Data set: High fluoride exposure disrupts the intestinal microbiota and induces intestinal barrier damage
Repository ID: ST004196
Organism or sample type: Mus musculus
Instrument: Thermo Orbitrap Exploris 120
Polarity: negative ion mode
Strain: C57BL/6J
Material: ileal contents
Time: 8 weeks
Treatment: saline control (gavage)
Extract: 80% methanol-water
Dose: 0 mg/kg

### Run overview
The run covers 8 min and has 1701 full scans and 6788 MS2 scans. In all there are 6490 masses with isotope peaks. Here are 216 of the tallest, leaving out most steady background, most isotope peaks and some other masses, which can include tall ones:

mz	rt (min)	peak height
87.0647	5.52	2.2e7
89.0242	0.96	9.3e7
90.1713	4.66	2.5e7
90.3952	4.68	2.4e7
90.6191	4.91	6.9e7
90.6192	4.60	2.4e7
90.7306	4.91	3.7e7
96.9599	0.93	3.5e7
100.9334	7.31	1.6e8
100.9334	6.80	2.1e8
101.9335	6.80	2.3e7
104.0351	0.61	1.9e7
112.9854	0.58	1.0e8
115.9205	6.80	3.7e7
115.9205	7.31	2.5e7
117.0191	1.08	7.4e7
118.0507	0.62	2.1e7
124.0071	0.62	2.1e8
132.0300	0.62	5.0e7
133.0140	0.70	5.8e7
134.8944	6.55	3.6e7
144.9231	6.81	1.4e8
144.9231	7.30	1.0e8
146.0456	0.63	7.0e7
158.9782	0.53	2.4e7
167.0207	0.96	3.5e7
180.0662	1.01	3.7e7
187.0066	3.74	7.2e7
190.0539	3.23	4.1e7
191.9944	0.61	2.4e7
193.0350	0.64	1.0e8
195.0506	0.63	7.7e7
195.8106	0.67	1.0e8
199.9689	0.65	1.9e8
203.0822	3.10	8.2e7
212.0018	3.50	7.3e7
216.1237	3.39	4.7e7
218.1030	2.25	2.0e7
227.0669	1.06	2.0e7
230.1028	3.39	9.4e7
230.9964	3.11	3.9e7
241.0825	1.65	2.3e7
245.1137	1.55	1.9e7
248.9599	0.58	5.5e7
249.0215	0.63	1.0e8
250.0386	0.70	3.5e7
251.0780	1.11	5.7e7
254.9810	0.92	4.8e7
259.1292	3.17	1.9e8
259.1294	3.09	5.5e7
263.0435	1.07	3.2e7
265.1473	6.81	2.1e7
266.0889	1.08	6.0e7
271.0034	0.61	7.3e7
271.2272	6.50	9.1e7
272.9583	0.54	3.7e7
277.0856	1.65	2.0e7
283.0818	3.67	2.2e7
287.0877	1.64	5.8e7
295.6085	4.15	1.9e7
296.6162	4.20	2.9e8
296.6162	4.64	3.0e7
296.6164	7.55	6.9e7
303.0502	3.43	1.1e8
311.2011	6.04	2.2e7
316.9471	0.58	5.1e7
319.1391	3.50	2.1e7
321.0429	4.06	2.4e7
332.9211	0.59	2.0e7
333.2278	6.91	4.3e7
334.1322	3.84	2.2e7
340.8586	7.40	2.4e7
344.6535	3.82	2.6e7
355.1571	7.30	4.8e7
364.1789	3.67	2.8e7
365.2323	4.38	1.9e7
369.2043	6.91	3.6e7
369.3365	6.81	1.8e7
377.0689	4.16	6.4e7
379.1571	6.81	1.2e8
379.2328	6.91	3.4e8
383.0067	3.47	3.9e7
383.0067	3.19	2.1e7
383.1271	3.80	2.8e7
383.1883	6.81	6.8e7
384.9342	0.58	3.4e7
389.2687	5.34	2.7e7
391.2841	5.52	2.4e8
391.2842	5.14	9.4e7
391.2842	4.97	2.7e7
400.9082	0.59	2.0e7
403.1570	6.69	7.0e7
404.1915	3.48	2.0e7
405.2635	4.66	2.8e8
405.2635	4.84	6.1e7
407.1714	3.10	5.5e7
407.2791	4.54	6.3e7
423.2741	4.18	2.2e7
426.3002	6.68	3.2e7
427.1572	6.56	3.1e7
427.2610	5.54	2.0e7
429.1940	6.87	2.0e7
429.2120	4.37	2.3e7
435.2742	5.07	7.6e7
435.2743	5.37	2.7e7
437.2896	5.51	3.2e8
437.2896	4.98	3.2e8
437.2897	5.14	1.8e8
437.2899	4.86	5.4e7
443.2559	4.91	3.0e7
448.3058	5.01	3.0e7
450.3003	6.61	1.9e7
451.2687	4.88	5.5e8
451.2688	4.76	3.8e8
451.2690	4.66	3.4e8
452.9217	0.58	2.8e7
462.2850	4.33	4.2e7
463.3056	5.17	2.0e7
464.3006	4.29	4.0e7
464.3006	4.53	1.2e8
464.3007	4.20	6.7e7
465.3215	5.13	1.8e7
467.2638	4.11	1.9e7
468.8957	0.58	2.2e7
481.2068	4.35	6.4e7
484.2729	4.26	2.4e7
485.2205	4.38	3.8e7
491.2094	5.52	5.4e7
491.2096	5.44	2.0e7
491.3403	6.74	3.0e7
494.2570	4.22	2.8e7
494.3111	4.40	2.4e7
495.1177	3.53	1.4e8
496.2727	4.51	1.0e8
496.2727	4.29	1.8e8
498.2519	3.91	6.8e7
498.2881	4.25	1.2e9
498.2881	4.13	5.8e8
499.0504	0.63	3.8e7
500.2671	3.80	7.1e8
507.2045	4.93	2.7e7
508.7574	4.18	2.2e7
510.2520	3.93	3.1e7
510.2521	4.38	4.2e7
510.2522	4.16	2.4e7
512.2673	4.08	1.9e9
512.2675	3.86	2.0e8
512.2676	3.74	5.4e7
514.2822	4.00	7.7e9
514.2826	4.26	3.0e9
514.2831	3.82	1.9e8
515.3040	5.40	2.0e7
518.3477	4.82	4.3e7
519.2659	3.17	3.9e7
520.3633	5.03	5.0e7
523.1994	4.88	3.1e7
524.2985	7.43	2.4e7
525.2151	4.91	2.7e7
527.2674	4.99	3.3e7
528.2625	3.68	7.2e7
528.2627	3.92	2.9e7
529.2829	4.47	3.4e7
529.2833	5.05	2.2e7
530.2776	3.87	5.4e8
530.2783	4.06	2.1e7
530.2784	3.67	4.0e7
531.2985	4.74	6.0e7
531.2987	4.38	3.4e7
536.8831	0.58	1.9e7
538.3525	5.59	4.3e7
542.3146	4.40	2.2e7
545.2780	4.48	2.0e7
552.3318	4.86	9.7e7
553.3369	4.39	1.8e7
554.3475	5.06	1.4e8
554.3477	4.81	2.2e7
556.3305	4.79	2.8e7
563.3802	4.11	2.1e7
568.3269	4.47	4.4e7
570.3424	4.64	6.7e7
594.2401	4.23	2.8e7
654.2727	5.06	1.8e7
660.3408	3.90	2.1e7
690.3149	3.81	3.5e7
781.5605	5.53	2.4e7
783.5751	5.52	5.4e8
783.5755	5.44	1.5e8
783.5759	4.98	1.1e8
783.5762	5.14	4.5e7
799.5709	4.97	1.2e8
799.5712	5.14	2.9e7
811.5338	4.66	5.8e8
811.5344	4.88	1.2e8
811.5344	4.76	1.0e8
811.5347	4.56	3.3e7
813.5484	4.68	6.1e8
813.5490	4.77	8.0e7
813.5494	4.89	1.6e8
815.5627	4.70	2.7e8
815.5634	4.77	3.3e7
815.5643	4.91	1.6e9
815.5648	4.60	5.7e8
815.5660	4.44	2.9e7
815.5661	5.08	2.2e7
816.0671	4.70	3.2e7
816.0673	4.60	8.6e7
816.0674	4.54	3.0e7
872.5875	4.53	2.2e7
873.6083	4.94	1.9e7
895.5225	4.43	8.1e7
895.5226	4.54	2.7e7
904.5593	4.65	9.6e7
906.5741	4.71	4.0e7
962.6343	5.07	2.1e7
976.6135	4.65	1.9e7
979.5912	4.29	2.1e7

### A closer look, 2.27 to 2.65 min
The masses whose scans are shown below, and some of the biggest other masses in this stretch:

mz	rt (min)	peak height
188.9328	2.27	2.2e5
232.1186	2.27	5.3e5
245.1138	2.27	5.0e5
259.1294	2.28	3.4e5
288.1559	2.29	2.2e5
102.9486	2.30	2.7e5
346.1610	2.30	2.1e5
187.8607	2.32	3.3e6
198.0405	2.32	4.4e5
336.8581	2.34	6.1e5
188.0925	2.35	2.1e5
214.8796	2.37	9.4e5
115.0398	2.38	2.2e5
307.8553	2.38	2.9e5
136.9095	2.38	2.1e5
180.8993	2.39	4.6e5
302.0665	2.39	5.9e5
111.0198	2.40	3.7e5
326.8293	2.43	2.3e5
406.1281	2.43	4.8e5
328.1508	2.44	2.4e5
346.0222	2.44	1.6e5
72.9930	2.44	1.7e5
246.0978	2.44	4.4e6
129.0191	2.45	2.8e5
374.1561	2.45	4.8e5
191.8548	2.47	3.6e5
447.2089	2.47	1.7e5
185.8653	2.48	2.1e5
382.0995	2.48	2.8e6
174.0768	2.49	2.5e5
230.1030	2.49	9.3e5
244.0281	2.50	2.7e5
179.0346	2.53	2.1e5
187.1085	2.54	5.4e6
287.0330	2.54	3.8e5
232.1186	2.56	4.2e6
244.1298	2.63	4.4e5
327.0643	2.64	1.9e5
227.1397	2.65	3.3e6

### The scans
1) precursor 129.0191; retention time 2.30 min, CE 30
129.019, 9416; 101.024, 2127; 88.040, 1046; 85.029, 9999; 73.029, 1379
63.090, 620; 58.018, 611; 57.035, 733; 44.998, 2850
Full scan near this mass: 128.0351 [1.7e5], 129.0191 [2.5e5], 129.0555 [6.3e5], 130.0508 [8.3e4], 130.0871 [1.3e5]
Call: Ion C5H5O4-, likely [M-H]- of C5H6O4; structure open.
Ranked candidates for C5H6O4 [M-H]-: Citraconic acid, CC(=CC(=O)O)C(=O)O (0.33); 2-methyl-3,4-dioxobutanoic acid, CC(C(=O)O)C(=O)C=O (0.07); O=C1CCC(C(=O)O)O1 (0.04); 2,5-dioxopentanoic acid, O=CCCC(=O)C(=O)O (0.04); something else (0.52)
Annotated peaks: m/z 44.998 CHO2- (loss of C4H4O2); m/z 57.035 C3H5O- (loss of C2O3); m/z 73.029 C3H5O2- (loss of C2O2); m/z 85.029 C4H5O2- (loss of CO2); m/z 101.024 C4H5O3- (loss of CO); m/z 129.019 C5H5O4- precursor

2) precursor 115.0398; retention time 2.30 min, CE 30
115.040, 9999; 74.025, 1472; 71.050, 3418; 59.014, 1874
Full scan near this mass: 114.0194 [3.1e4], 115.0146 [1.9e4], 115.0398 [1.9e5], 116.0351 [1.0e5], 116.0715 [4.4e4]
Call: Ion C5H7O3-, likely [M-H]- of C5H8O3; structure open.
Ranked candidates for C5H8O3 [M-H]-: 5-oxopentanoate, O=CCCCC(=O)O (0.22); 3-hydroxypent-3-enoic acid, CC=C(O)CC(=O)O (0.09); 4-hydroxypent-2-enoic acid, CC(O)C=CC(=O)O (0.03); something else (0.66)
Annotated peaks: m/z 59.014 C2H3O2- (loss of C3H4O); m/z 71.050 C4H7O- (loss of CO2); m/z 115.040 C5H7O3- precursor

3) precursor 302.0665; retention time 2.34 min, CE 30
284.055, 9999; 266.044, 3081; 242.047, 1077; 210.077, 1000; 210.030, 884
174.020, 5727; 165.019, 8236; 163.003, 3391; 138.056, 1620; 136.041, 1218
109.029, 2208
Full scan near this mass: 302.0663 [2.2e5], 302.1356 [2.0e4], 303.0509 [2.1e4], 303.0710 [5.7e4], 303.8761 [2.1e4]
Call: The ion is C15H12NO6-.
Annotated peaks: m/z 109.029 C6H5O2-; m/z 136.041 C7H6NO2-; m/z 138.056 C7H8NO2-; m/z 165.019 C8H5O4-; m/z 284.055 C15H10NO5- (loss of H2O)

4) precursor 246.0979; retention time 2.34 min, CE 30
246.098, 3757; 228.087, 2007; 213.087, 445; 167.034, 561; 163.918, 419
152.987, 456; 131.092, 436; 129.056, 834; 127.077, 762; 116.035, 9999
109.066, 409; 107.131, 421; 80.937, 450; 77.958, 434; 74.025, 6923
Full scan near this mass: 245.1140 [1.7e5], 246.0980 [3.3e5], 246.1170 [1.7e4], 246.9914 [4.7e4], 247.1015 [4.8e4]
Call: The ion is C10H16NO6-. Class: Carboxylic acids and derivatives.
Annotated peaks: m/z 74.025 C2H4NO2-; m/z 109.066 C7H9O-; m/z 116.035 C4H6NO3-; m/z 127.077 C7H11O2-; m/z 129.056 C6H9O3-; m/z 167.034 C8H7O4-; m/z 228.087 C10H14NO5- (loss of H2O); m/z 246.098 C10H16NO6- precursor

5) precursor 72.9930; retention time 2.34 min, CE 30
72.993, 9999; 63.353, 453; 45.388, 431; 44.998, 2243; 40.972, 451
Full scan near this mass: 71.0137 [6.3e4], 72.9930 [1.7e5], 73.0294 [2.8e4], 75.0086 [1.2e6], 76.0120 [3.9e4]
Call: The ion is C2HO3-. This scan alone may not settle the call.
Ranked candidates for C2H2O3 [M-H]-: glyoxylate, O=CC(=O)O (0.18); something else (0.82)
Annotated peaks: m/z 44.998 CHO2- (loss of CO); m/z 72.993 C2HO3- precursor

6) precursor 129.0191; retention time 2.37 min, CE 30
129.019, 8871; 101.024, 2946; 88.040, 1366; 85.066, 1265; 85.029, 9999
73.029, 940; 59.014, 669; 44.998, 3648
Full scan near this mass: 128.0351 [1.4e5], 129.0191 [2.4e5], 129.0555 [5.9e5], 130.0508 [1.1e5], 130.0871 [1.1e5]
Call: The ion is C5H5O4-. May be an in-source fragment.
Annotated peaks: m/z 44.998 CHO2- (loss of C4H4O2); m/z 59.014 C2H3O2- (loss of C3H2O2); m/z 73.029 C3H5O2- (loss of C2O2); m/z 85.029 C4H5O2- (loss of CO2); m/z 101.024 C4H5O3- (loss of CO); m/z 129.019 C5H5O4- precursor

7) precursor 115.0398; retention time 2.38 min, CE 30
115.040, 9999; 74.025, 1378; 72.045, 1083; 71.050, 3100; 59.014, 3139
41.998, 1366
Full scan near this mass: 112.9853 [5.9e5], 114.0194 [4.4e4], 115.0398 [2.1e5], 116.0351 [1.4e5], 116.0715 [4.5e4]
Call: Ion C5H7O3-, likely [M-H]- of C5H8O3; structure open.
Ranked candidates for C5H8O3 [M-H]-: 5-oxopentanoate, O=CCCCC(=O)O (0.56); Levulinic acid, CC(=O)CCC(=O)O (0.04); something else (0.40)
Annotated peaks: m/z 59.014 C2H3O2- (loss of C3H4O); m/z 71.050 C4H7O- (loss of CO2); m/z 115.040 C5H7O3- precursor

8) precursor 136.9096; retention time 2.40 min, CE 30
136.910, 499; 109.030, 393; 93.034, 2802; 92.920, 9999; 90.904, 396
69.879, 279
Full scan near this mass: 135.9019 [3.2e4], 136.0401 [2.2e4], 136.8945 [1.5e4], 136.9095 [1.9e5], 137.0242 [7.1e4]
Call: Losses from the precursor: CO2 to 92.920.

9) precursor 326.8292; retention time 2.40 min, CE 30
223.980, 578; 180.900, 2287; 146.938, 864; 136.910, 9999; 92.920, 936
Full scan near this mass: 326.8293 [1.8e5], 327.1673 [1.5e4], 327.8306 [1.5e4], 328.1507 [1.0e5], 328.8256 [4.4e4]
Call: Reads as inorganic or metal-containing ion.

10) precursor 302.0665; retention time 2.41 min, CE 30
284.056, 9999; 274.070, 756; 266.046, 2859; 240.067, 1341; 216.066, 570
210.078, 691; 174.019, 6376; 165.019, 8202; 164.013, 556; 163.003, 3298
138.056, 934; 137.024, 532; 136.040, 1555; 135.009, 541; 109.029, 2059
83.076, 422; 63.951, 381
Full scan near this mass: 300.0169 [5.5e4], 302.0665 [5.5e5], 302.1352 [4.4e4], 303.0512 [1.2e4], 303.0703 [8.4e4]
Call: Ion C15H12NO6-, likely [M-H]- of C15H13NO6; structure open.
Annotated peaks: m/z 109.029 C6H5O2-; m/z 136.040 C7H6NO2-; m/z 137.024 C7H5O3-; m/z 138.056 C7H8NO2-; m/z 165.019 C8H5O4-; m/z 216.066 C12H10NO3- (loss of C3H2O3); m/z 240.067 C14H10NO3- (loss of CH2O3); m/z 266.046 C15H8NO4- (loss of 2 H2O); m/z 284.056 C15H10NO5- (loss of H2O)

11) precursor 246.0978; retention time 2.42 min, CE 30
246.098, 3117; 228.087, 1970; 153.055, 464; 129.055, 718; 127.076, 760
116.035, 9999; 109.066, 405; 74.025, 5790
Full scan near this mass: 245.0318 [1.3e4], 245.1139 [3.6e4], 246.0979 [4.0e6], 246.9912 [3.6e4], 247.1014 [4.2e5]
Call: Ion C10H16NO6-, likely [M-H]- of C10H17NO6; structure open.
Ranked candidates for C10H17NO6 [M-H]-: O=C(O)CCCCC(O)CC(=O)NCC(=O)O (in silico) (0.21); something else (0.79)
Annotated peaks: m/z 74.025 C2H4NO2-; m/z 109.066 C7H9O-; m/z 116.035 C4H6NO3-; m/z 127.076 C7H11O2-; m/z 129.055 C6H9O3-; m/z 153.055 C8H9O3- (loss of C2H7NO3); m/z 228.087 C10H14NO5- (loss of H2O); m/z 246.098 C10H16NO6- precursor

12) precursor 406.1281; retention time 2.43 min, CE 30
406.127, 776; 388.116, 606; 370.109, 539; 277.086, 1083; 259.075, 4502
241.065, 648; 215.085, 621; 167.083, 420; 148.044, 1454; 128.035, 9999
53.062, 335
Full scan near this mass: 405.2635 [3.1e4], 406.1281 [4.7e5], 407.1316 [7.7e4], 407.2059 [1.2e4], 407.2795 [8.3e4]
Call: [M-H]- of C15H25N3O8S; a weak lead is gamma-Glutamyl-gamma-glutamyl-methionine, CSCCC(NC(=O)CCC(NC(=O)CCC(N)C(=O)O)C(=O)O)C(=O)O or something close to it.
Ranked candidates for C15H25N3O8S [M-H]-: gamma-Glutamyl-gamma-glutamyl-methionine, CSCCC(NC(=O)CCC(NC(=O)CCC(N)C(=O)O)C(=O)O)C(=O)O (0.18); Met-Glu-Glu, CSCCC(N)C(=O)NC(CCC(=O)O)C(=O)NC(CCC(=O)O)C(=O)O (0.07); Glu-Glu-Met, CSCCC(NC(=O)C(CCC(=O)O)NC(=O)C(N)CCC(=O)O)C(=O)O (0.03); something else (0.72)
Annotated peaks: m/z 128.035 C5H6NO3-; m/z 148.044 C5H10NO2S-; m/z 167.083 C8H11N2O2-; m/z 215.085 C9H15N2O2S-; m/z 241.065 C10H13N2O3S-; m/z 259.075 C10H15N2O4S-; m/z 277.086 C10H17N2O5S-; m/z 406.127 C15H24N3O8S- precursor

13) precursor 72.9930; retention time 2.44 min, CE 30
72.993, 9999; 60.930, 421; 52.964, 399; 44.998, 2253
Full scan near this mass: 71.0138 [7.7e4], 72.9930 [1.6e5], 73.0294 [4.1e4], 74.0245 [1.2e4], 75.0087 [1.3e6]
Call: Tentatively glyoxylate, O=CC(=O)O (C2H2O3, [M-H]-).
Ranked candidates for C2H2O3 [M-H]-: glyoxylate, O=CC(=O)O (0.55); 2,4-dioxabicyclo[1.1.0]butan-1-ol, OC12OC1O2 (0.08); dioxet-3-ol, Oc1coo1 (0.05); 3-hydroxyoxiran-2-one, O=C1OC1O (0.04); something else (0.28)
Annotated peaks: m/z 44.998 CHO2- (loss of CO); m/z 72.993 C2HO3- precursor

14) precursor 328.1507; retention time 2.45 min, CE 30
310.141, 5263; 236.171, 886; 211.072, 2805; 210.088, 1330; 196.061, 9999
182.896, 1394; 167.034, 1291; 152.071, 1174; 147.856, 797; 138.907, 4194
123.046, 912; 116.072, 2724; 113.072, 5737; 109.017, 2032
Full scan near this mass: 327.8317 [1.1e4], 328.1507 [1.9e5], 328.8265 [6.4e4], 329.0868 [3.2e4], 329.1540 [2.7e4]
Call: [M-H]- of C14H23N3O6; probably Pro-Asp-Val, CC(C)C(NC(=O)C(CC(=O)O)NC(=O)C1CCCN1)C(=O)O or a near isomer.
Annotated peaks: m/z 109.017 C5H3NO2-•; m/z 113.072 C5H9N2O-; m/z 116.072 C5H10NO2-; m/z 123.046 C7H7O2-; m/z 152.071 C8H10NO2-; m/z 167.034 C8H7O4-; m/z 196.061 C9H10NO4-; m/z 210.088 C9H12N3O3-; m/z 211.072 C9H11N2O4-; m/z 310.141 C14H20N3O5- (loss of H2O)

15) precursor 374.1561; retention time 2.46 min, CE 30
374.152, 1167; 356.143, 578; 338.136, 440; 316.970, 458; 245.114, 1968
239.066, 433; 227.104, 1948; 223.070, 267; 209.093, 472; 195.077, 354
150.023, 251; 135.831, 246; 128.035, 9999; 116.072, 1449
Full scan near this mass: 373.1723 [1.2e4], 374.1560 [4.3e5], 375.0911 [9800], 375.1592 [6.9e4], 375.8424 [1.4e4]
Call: Elutes with scan 14, and together they fit one molecule, C14H23N3O6, as [M-H]- there and [M+HCOO]- here. That would make the ion C15H24N3O8-.
Annotated peaks: m/z 116.072 C5H10NO2-; m/z 128.035 C5H6NO3-; m/z 209.093 C10H13N2O3-; m/z 227.104 C10H15N2O4-; m/z 239.066 C10H11N2O5-; m/z 245.114 C10H17N2O5-; m/z 338.136 C15H20N3O6- (loss of 2 H2O); m/z 374.152 C15H24N3O8- precursor

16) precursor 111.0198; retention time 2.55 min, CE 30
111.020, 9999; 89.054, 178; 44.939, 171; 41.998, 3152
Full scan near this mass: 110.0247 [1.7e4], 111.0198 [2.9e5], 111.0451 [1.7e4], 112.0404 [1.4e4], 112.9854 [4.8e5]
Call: Ion C4H3N2O2-, likely [M-H]- of C4H4N2O2; structure open.
Ranked candidates for C4H4N2O2 [M-H]-: Uracil, O=c1cc[nH]c(=O)[nH]1 (0.41); something else (0.59)
Annotated peaks: m/z 41.998 CNO- (loss of C3H3NO); m/z 111.020 C4H3N2O2- precursor

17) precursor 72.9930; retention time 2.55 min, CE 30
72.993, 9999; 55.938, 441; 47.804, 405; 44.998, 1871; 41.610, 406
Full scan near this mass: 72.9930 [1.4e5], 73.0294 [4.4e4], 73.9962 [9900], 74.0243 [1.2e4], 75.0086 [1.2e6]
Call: The ion is C2HO3-. This scan alone may not settle the call.
Ranked candidates for C2H2O3 [M-H]-: glyoxylate, O=CC(=O)O (0.37); something else (0.63)
Annotated peaks: m/z 44.998 CHO2- (loss of CO); m/z 72.993 C2HO3- precursor

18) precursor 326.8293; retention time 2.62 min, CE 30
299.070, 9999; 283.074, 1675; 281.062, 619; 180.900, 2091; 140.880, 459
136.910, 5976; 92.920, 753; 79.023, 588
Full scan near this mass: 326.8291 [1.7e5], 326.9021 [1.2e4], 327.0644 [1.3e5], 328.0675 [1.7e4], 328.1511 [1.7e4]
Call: Reads as inorganic or metal-containing ion. This scan alone may not settle the call.

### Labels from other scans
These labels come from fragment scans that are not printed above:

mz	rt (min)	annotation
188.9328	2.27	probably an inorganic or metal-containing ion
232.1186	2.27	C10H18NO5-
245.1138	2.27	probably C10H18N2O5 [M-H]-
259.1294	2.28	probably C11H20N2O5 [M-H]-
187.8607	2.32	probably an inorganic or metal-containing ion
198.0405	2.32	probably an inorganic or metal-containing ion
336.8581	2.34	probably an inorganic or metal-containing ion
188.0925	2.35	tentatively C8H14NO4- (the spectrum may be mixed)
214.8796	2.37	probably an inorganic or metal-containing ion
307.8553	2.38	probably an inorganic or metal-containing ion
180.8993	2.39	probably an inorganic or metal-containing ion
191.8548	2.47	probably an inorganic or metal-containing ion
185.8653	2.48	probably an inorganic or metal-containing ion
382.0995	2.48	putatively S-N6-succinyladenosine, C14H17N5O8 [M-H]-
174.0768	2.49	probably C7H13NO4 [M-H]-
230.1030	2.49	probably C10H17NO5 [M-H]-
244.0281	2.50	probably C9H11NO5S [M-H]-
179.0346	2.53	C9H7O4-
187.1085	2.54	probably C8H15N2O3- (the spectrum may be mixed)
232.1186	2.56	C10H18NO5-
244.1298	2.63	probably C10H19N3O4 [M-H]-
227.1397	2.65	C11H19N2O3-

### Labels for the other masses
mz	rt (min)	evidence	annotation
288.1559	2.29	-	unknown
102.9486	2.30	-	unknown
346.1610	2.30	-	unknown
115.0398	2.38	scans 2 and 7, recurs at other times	probably C5H8O3 [M-H]- (perhaps background, or a peak's tail)
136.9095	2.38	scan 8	unknown
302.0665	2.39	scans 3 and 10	probably C15H13NO6 [M-H]-
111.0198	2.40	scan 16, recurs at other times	probably C4H4N2O2 [M-H]- (perhaps background, or a peak's tail)
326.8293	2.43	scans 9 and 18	probably an inorganic or metal-containing ion
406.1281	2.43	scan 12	tentatively gamma-Glutamyl-gamma-glutamyl-methionine or an isomer, C15H25N3O8S [M-H]-
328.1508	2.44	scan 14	likely Pro-Asp-Val or an isomer, C14H23N3O6 [M-H]-
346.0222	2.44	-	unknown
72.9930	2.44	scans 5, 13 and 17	tentatively glyoxylate, C2H2O3 [M-H]-
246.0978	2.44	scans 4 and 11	probably C10H17NO6 [M-H]-
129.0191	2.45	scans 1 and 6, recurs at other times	probably C5H6O4 [M-H]- (perhaps background, or a peak's tail)
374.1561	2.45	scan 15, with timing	probably [M+HCOO]- of the molecule that gives 328.1508 (likely Pro-Asp-Val or an isomer)
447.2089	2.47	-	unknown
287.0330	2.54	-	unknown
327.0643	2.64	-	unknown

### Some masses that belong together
- At 2.44 min, 2 masses probably come from one molecule, likely Pro-Asp-Val or an isomer (C14H23N3O6): 328.1508 [M-H]- and 374.1561 [M+HCOO]-.